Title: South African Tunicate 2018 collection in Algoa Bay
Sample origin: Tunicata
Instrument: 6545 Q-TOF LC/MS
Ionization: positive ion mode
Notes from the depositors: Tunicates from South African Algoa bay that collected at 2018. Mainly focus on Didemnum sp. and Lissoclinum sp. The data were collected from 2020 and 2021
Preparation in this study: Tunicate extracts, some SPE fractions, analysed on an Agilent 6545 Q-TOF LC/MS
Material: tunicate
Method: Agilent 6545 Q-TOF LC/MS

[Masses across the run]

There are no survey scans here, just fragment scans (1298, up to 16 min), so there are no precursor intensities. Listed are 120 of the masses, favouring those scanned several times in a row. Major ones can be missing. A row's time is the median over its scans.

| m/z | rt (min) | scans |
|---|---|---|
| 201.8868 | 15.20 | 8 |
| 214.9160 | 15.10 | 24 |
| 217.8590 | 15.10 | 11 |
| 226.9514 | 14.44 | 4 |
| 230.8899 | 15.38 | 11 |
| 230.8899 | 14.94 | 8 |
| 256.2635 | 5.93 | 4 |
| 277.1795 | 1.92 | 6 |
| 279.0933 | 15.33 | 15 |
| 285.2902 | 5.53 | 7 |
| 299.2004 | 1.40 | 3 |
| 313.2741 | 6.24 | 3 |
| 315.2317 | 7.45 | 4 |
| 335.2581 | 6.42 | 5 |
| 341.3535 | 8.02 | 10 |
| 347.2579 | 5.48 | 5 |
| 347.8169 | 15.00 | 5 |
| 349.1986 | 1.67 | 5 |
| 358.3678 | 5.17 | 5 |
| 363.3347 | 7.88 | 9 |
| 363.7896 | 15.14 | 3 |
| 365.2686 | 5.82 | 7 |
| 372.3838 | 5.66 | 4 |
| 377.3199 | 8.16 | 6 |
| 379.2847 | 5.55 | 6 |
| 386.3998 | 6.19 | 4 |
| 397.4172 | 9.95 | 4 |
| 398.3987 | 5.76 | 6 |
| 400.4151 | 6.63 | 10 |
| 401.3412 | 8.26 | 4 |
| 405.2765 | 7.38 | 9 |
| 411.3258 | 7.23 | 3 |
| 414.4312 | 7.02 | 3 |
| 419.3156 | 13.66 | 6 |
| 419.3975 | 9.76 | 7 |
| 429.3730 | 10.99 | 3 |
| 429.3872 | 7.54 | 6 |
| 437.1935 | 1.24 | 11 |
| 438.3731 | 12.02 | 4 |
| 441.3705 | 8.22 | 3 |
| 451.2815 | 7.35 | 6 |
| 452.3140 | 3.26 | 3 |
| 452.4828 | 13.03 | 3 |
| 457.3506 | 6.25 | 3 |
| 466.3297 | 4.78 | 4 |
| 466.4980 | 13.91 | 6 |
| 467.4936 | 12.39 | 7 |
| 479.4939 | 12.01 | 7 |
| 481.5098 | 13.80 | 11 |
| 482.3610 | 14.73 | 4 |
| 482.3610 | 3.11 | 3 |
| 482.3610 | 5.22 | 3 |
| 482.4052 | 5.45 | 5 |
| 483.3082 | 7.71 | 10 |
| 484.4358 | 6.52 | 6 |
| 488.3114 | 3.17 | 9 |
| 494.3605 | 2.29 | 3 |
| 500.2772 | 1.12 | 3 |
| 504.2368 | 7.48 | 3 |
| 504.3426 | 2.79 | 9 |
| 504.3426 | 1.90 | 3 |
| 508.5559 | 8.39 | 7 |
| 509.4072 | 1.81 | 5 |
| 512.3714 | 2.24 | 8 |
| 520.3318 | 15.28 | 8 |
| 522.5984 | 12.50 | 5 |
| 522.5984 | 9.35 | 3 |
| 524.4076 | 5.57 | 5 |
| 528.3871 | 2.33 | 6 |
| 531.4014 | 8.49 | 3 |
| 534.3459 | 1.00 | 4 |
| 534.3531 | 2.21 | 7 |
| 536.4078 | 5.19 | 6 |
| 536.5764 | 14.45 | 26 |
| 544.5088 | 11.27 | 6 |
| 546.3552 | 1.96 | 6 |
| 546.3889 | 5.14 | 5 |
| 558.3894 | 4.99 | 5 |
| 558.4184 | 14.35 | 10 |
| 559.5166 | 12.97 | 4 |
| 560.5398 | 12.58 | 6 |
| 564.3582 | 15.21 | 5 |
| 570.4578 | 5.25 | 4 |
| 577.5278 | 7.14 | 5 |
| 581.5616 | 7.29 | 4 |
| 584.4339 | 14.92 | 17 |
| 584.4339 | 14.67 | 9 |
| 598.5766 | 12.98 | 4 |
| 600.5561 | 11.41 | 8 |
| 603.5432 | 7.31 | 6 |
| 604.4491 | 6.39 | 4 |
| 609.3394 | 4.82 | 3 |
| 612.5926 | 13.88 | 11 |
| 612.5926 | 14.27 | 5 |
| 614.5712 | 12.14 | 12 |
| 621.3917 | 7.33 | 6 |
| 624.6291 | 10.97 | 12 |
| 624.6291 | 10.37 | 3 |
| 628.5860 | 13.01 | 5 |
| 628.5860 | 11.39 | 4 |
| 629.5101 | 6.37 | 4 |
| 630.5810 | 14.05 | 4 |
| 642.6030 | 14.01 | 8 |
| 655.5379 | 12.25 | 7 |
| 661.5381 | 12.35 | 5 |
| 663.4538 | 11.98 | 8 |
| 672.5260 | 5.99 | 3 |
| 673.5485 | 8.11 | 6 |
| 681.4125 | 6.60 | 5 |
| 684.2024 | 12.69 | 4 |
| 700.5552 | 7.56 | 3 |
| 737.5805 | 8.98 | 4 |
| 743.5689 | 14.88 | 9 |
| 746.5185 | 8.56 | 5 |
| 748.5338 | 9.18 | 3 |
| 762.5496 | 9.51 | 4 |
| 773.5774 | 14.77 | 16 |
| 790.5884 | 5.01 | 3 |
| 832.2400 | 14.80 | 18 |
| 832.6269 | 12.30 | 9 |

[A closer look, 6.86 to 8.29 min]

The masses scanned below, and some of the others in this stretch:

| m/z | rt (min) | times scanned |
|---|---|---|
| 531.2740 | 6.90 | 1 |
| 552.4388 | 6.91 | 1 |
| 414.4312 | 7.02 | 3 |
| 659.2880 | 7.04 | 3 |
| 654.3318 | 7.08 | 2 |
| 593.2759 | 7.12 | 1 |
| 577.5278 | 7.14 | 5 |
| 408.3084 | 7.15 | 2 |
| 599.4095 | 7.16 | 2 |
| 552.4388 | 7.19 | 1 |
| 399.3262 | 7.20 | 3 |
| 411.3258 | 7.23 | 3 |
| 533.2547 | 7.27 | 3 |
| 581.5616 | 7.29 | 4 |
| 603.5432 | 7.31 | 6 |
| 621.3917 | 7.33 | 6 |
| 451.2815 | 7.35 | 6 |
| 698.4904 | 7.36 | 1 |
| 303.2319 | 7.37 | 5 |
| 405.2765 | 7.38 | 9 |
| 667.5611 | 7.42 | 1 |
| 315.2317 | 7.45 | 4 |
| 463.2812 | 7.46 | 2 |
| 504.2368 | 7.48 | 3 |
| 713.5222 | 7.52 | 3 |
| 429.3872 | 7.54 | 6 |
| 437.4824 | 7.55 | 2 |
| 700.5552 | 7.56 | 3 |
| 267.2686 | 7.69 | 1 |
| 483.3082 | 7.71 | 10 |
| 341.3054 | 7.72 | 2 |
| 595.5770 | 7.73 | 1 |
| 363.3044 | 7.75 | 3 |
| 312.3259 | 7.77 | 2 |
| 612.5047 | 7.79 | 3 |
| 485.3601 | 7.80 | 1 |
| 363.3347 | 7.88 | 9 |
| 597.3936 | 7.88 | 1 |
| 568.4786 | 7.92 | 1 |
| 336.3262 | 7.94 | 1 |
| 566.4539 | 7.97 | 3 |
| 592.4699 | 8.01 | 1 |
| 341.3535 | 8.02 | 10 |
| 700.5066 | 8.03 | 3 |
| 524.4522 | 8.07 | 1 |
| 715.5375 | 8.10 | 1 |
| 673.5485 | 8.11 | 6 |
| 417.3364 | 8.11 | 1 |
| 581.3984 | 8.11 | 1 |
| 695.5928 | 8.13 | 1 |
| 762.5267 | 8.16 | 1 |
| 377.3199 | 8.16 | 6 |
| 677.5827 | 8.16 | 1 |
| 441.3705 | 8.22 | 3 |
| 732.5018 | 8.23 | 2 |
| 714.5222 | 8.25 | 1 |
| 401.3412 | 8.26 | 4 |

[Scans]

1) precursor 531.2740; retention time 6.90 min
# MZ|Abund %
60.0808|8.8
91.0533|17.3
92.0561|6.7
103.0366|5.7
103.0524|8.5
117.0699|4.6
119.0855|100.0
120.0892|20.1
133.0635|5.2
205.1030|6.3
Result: By mass alone: 119.0855 C9H11+, 91.0533 C7H7+, 60.0808 C3H10N+. Often a marker: 91.0533 (benzyl or tropylium); isomers are possible.

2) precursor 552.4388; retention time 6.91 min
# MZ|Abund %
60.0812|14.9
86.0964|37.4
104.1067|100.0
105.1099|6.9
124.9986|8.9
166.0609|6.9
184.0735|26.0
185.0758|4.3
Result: Tentatively the lipid LPC O-21:0 (C29H62NO6P, [M+H]+). Estimated probability 0.67.
Fragment ions: 184.0735 C5H15NO4P+ | 104.1067 C5H14NO+ | 86.0964 C5H12N+ | 60.0812 C3H10N+

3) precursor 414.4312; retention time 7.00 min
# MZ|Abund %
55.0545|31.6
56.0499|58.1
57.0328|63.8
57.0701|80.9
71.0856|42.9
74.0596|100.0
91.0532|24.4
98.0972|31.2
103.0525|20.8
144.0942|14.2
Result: Tentative composition C26H56NO2+. This scan alone may not settle the call. Estimated probability 0.84.
Fragment ions: 98.0972 C6H12N+ | 74.0596 C3H8NO+ | 71.0856 C5H11+ | 57.0701 C4H9+ | 57.0328 C3H5O+ | 56.0499 C3H6N+ | 55.0545 C4H7+

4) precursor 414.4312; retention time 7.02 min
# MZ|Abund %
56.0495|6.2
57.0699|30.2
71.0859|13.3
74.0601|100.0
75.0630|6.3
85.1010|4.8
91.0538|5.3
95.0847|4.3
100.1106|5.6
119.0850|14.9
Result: C26H56NO2+; most likely C26H55NO2 as [M+H]+. No structure assigned. Estimated probability 0.78.
Fragment ions: 95.0847 C7H11+ | 85.1010 C6H13+ | 74.0601 C3H8NO+ | 71.0859 C5H11+ | 57.0699 C4H9+ | 56.0495 C3H6N+

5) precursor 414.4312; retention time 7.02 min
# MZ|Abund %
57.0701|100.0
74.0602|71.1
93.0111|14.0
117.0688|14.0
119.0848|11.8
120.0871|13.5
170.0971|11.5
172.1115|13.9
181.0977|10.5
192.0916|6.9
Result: Tentative composition C26H56NO2+. This scan alone may not settle the call. Estimated probability 0.83.
Fragment ions: 74.0602 C3H8NO+ | 57.0701 C4H9+

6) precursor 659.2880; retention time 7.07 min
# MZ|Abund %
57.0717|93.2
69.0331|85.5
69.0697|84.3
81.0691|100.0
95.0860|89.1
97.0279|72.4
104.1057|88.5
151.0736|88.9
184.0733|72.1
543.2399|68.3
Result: By mass alone: 95.0860 C7H11+, 81.0691 C6H9+, 69.0697 C5H9+.

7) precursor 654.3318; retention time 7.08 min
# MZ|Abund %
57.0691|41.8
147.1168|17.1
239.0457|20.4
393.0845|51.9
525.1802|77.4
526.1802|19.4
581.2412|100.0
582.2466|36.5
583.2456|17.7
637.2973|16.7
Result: C33H54NO8P2+; most likely C33H50O8P2 as [M+NH4]+. No structure assigned. Estimated probability 0.71.
Fragment ions: 581.2412 C29H43O8P2+ | 525.1802 C25H35O8P2+ | 393.0845 C15H23O8P2+ | 239.0457 C11H12O4P+ | 147.1168 C11H15+ | 57.0691 C4H9+
Ranked candidates for C33H50O8P2 [M+NH4]+: CC(C)(C)c1ccc(OP2(=O)OCC3(CO2)COP(=O)(Oc2ccc(C(C)(C)C)cc2C(C)(C)C)OC3)c(C(C)(C)C)c1: 0.46 | other: 0.54

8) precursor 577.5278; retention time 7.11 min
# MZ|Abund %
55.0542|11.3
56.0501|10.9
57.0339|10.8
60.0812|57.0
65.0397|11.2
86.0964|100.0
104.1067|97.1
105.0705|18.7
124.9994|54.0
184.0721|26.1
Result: C34H70N2NaO3+; most likely C34H70N2O3 as [M+Na]+. No structure assigned. Another ion of the same compound would help confirm this. Estimated probability 0.80.
Fragment ions: 105.0705 C8H9+ | 104.1067 C5H14NO+ | 86.0964 C5H12N+ | 60.0812 C3H10N+ | 57.0339 C3H5O+ | 56.0501 C3H6N+ | 55.0542 C4H7+

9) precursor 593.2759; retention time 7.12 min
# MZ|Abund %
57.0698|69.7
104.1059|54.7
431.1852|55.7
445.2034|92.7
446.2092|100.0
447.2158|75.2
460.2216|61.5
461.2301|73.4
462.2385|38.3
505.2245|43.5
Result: Tentative composition C35H37N4O5+. Estimated probability 0.70. Likely class: Tetrapyrroles and derivatives.
Fragment ions: 505.2245 C31H29N4O3+ | 462.2385 C27H32N3O4+ | 460.2216 C27H30N3O4+ | 57.0698 C4H9+

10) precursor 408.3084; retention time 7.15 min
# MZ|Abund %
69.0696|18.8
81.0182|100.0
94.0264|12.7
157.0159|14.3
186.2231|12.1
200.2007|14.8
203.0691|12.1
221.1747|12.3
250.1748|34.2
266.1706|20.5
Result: By mass alone: 69.0696 C5H9+.

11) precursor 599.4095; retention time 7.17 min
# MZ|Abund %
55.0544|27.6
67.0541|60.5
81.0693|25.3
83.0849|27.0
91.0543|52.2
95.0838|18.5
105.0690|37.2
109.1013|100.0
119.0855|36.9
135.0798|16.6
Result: By mass alone: 119.0855 C9H11+, 109.1013 C8H13+, 105.0690 C8H9+, 91.0543 C7H7+, 83.0849 C6H11+, 81.0693 C6H9+, 67.0541 C5H7+, 55.0544 C4H7+. Often a marker: 91.0543 (benzyl or tropylium); isomers are possible.

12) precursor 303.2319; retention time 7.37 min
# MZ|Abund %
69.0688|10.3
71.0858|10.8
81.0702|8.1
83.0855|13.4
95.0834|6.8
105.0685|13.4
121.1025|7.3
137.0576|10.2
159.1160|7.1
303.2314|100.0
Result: Composition C20H31O2+; not identified further.

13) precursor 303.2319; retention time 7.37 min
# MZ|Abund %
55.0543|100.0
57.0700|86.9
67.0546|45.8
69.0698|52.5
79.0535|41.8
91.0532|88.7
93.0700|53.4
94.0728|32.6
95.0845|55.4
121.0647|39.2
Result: Composition C20H31O2+; not identified further. Estimated probability 1.00.
Fragment ions: 121.0647 C8H9O+ | 95.0845 C7H11+ | 93.0700 C7H9+ | 79.0535 C6H7+ | 69.0698 C5H9+ | 67.0546 C5H7+ | 57.0700 C4H9+ | 55.0543 C4H7+

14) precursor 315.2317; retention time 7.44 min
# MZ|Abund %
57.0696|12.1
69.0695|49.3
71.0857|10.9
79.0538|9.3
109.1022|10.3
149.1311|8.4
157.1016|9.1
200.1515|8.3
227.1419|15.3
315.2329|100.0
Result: Composition C21H31O2+; not identified further. Estimated probability 0.99.
Fragment ions: 315.2329 C21H31O2+ precursor | 227.1419 C16H19O+ | 157.1016 C12H13+ | 79.0538 C6H7+ | 71.0857 C5H11+ | 69.0695 C5H9+ | 57.0696 C4H9+
Ranked candidates for C21H30O2 [M+H]+: Cannabichromene, CCCCCc1cc(O)c2c(c1)OC(C)(CCC=C(C)C)C=C2: 0.10 | other: 0.90

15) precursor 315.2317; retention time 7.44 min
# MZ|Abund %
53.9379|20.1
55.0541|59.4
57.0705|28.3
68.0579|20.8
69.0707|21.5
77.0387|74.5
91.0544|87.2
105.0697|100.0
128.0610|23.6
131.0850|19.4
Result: Composition C21H31O2+; not identified further. Estimated probability 1.00.
Fragment ions: 131.0850 C10H11+ | 105.0697 C8H9+ | 91.0544 C7H7+ | 77.0387 C6H5+ | 69.0707 C5H9+ | 57.0705 C4H9+ | 55.0541 C4H7+

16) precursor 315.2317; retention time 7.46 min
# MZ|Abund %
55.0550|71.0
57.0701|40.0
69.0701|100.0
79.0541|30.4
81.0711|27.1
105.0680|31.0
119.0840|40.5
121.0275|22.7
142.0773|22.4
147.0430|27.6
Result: Composition C21H31O2+; not identified further. Estimated probability 0.98.
Fragment ions: 147.0430 C9H7O2+ | 142.0773 C11H10+• | 121.0275 C7H5O2+ | 79.0541 C6H7+ | 69.0701 C5H9+ | 57.0701 C4H9+ | 55.0550 C4H7+

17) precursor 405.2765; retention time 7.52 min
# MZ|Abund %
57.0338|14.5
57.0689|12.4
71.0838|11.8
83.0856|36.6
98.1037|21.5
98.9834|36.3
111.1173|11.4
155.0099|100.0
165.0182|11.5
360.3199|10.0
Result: C21H42O5P+; most likely C21H41O5P as [M+H]+. No structure assigned. Estimated probability 0.79.
Fragment ions: 155.0099 C3H8O5P+ | 111.1173 C8H15+ | 98.9834 H4O4P+ | 83.0856 C6H11+ | 57.0689 C4H9+ | 57.0338 C3H5O+
Ranked candidates for C21H41O5P [M+H]+: 1-o-(9z-octadecenyl)-glycero-2,3-cyclic-phosphate, CCCCCCCCC=CCCCCCCCCOCC1COP(=O)(O)O1: 0.20 | octadec-1-enyl oxiran-2-ylmethyl hydrogen phosphate, CCCCCCCCCCCCCCCCC=COP(=O)(O)OCC1CO1: 0.10 | other: 0.70

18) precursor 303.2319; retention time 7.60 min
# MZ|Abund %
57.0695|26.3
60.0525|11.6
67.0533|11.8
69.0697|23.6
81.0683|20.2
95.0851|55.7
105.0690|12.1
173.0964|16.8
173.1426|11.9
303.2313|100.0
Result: Composition C20H31O2+; not identified further. Estimated probability 1.00.
Fragment ions: 303.2313 C20H31O2+ precursor | 173.0964 C12H13O+ | 105.0690 C8H9+ | 95.0851 C7H11+ | 69.0697 C5H9+ | 67.0533 C5H7+ | 57.0695 C4H9+

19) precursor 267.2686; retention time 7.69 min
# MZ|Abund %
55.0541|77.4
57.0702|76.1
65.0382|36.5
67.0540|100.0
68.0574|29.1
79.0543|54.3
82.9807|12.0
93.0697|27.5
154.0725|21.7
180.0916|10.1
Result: Composition C18H35O+; not identified further. Estimated probability 1.00.
Fragment ions: 93.0697 C7H9+ | 79.0543 C6H7+ | 67.0540 C5H7+ | 65.0382 C5H5+ | 57.0702 C4H9+ | 55.0541 C4H7+

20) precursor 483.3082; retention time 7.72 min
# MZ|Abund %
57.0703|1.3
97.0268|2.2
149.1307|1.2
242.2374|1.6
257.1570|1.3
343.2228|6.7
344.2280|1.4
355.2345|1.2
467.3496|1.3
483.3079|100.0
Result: By mass alone: 57.0703 C4H9+.

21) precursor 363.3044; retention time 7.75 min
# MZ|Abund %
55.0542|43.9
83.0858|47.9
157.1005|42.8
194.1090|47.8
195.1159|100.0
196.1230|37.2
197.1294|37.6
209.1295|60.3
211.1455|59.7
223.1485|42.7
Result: Tentative composition C27H39+. This scan alone may not settle the call. Estimated probability 0.77.
Fragment ions: 223.1485 C17H19+ | 195.1159 C15H15+ | 194.1090 C15H14+• | 157.1005 C12H13+ | 83.0858 C6H11+ | 55.0542 C4H7+

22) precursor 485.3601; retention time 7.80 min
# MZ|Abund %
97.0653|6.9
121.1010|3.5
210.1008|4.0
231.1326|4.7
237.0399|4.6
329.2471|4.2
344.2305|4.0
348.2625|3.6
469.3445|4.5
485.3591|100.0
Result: By mass alone: 121.1010 C9H13+, 97.0653 C6H9O+.

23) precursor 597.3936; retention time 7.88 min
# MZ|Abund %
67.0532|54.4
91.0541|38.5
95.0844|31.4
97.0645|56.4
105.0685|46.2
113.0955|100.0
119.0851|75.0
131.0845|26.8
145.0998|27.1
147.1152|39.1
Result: Composition C40H53O4+; not identified further. Estimated probability 0.96.
Fragment ions: 131.0845 C10H11+ | 119.0851 C9H11+ | 113.0955 C7H13O+ | 97.0645 C6H9O+ | 91.0541 C7H7+ | 67.0532 C5H7+

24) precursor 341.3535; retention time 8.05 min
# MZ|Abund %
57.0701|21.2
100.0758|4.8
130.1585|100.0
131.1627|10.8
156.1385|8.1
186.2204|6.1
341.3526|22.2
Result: C21H45N2O+; most likely C21H44N2O as [M+H]+. No structure assigned. Estimated probability 0.97.
Fragment ions: 341.3526 C21H45N2O+ precursor | 156.1385 C9H18NO+ | 130.1585 C8H20N+ | 100.0758 C5H10NO+ | 57.0701 C4H9+
Ranked candidates for C21H44N2O [M+H]+: 1,1-dibutyl-3-dodecylurea, CCCCCCCCCCCCNC(=O)N(CCCC)CCCC: 0.48 | other: 0.52

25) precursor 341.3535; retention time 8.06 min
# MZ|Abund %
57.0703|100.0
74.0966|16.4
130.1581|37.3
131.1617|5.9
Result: C21H45N2O+; most likely C21H44N2O as [M+H]+. No structure assigned. Estimated probability 0.93.
Fragment ions: 130.1581 C8H20N+ | 74.0966 C4H12N+ | 57.0703 C4H9+
Ranked candidates for C21H44N2O [M+H]+: 1,1-dibutyl-3-dodecylurea, CCCCCCCCCCCCNC(=O)N(CCCC)CCCC: 0.48 | other: 0.52

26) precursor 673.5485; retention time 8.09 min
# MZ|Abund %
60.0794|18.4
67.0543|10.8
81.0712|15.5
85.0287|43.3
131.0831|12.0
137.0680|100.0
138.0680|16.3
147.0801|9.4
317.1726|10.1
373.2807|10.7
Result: C39H74N2NaO5+; most likely C39H74N2O5 as [M+Na]+. No structure assigned. This scan alone may not settle the call. Estimated probability 0.85.
Fragment ions: 373.2807 C21H38N2NaO2+ | 317.1726 C17H26NaO4+ | 147.0801 C10H11O+ | 138.0680 C8H10O2+• | 137.0680 C5H10N2NaO+ | 85.0287 C4H5O2+ | 67.0543 C5H7+
Ranked candidates for C39H74N2O5 [M+Na]+: CCCCCCCCC=CCCCCCCCC(=O)OC(CCCCCCCC)CCCCCCC(=O)NC(CCCN)C(=O)O: 0.15 | other: 0.85

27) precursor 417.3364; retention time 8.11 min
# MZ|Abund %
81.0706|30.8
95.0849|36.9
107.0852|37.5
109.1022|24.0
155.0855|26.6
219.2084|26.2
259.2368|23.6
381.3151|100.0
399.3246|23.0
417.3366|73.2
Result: Composition C27H45O3+; not identified further. Estimated probability 1.00. Likely class: Steroids and steroid derivatives.
Fragment ions: 417.3366 C27H45O3+ precursor | 399.3246 C27H43O2+ | 381.3151 C27H41O+ | 155.0855 C12H11+ | 107.0852 C8H11+ | 95.0849 C7H11+ | 81.0706 C6H9+
Ranked candidates for C27H44O3 [M+H]+: Calcitriol, C=C1C(=CC=C2CCCC3(C)C2CCC3C(C)CCCC(C)(C)O)CC(O)CC1O: 0.24 | Secalciferol, C=C1CCC(O)CC1=CC=C1CCCC2(C)C1CCC2C(C)CCC(O)C(C)(C)O: 0.22 | epoxy-7alpha-hydroxycholesterol, CC(CCC1OC1(C)C)C1CCC2C3C(O)C=C4CC(O)CCC4(C)C3CCC12C: 0.15 | Tacalcitol, C=C1C(=CC=C2CCCC3(C)C2CCC3C(C)CCC(O)C(C)C)CC(O)CC1O: 0.11 | other: 0.28

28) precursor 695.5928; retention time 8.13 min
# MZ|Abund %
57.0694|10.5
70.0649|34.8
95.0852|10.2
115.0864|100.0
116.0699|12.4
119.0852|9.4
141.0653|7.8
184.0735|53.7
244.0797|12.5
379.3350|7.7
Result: By mass alone: 141.0653 C6H9N2O2+, 119.0852 C9H11+, 116.0699 C5H10NO2+, 115.0864 C5H11N2O+, 95.0852 C7H11+, 70.0649 C4H8N+, 57.0694 C4H9+. Often a marker: 70.0649 (proline immonium); isomers are possible. Tentative formulas, best first: C41H79N2O6+ 0.23.

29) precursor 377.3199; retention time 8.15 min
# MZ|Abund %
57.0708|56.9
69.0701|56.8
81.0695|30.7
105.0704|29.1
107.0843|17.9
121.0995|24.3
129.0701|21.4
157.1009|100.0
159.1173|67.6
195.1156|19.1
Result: Composition C28H41+; not identified further. Estimated probability 0.93.
Fragment ions: 195.1156 C15H15+ | 159.1173 C12H15+ | 157.1009 C12H13+ | 129.0701 C10H9+ | 105.0704 C8H9+ | 81.0695 C6H9+ | 69.0701 C5H9+ | 57.0708 C4H9+

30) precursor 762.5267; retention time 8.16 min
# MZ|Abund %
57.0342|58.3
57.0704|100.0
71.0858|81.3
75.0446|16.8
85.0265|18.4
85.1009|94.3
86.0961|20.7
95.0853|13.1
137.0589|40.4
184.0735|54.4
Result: By mass alone: 95.0853 C7H11+, 86.0961 C5H12N+, 85.1009 C6H13+, 75.0446 C3H7O2+, 71.0858 C5H11+, 57.0704 C4H9+, 57.0342 C3H5O+.

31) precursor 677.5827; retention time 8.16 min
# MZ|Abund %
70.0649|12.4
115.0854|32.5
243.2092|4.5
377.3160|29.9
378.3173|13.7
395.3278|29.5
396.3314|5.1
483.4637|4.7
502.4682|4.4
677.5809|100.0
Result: By mass alone: 70.0649 C4H8N+. Often a marker: 70.0649 (proline immonium); isomers are possible.

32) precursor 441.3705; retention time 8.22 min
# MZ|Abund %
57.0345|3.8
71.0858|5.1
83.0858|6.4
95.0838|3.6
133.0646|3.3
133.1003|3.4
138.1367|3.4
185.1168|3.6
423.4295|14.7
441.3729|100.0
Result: By mass alone: 133.1003 C10H13+, 83.0858 C6H11+, 71.0858 C5H11+.

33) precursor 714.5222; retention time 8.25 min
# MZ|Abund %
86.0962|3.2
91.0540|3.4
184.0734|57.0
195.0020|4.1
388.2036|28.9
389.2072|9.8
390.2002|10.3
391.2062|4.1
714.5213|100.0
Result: By mass alone: 91.0540 C7H7+, 86.0962 C5H12N+.

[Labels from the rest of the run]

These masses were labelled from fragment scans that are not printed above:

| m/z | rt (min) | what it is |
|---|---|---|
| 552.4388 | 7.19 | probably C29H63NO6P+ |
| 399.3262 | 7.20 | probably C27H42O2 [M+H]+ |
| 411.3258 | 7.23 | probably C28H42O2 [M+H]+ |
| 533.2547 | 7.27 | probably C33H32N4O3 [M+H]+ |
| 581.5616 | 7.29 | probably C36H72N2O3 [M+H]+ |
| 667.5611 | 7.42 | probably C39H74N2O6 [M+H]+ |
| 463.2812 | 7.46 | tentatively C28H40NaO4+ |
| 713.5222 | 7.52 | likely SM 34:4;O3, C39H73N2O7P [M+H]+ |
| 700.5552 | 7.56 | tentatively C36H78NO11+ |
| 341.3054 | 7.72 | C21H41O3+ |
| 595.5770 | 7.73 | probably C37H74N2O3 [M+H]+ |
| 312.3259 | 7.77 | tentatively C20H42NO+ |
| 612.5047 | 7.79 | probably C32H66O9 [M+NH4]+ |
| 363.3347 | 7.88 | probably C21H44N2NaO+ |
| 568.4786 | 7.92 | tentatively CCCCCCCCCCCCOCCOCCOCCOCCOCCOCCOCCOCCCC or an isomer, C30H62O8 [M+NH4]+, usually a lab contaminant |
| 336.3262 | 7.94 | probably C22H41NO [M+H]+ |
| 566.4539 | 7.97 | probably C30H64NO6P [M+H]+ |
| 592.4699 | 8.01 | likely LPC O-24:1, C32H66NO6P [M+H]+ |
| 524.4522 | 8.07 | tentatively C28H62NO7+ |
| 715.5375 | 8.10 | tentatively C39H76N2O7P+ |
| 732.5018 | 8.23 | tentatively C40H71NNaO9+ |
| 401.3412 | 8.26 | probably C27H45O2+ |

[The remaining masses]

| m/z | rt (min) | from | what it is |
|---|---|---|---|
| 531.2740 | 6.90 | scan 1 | unknown |
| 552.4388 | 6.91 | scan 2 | tentatively LPC O-21:0, C29H62NO6P [M+H]+ |
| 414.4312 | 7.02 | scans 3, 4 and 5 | probably C26H55NO2 [M+H]+ |
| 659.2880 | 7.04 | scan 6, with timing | probably [M+Na]+ of the molecule that gives 654.3318 (C33H50O8P2) |
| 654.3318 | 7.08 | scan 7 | probably C33H50O8P2 [M+NH4]+ |
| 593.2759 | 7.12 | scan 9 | tentatively C35H37N4O5+ |
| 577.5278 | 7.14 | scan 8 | probably C34H70N2O3 [M+Na]+ |
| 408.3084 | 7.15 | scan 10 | unknown |
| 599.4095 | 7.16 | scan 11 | unknown |
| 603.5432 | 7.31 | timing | probably [M+Na]+ of the molecule that gives 581.5616 (C36H72N2O3) |
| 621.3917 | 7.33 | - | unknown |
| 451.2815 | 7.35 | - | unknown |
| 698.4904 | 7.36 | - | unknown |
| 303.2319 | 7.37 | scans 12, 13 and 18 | probably C20H31O2+ |
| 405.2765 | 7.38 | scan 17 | probably C21H41O5P [M+H]+ |
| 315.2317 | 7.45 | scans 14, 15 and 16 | C21H31O2+ |
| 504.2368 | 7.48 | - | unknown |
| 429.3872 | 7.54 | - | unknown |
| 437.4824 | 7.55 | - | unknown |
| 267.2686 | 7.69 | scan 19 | C18H35O+ |
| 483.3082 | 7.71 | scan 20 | unknown |
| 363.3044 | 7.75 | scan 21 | tentatively C27H39+ |
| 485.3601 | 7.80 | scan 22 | unknown |
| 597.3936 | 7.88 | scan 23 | C40H53O4+ |
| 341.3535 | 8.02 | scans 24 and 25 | probably C21H44N2O [M+H]+ |
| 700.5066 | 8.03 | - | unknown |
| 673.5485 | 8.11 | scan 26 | probably C39H74N2O5 [M+Na]+ |
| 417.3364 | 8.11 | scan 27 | C27H45O3+ |
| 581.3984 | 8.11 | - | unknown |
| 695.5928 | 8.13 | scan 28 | unknown |
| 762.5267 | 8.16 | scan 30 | unknown |
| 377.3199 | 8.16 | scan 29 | C28H41+ |
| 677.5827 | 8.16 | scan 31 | unknown |
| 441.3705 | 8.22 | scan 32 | unknown |
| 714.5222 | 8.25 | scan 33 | unknown |

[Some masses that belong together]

- At 7.08 min, 2 masses probably come from one molecule, C33H50O8P2: 654.3318 [M+NH4]+ and 659.2880 [M+Na]+.
- At 7.29 min, 2 masses probably come from one molecule, C36H72N2O3: 581.5616 [M+H]+ and 603.5432 [M+Na]+.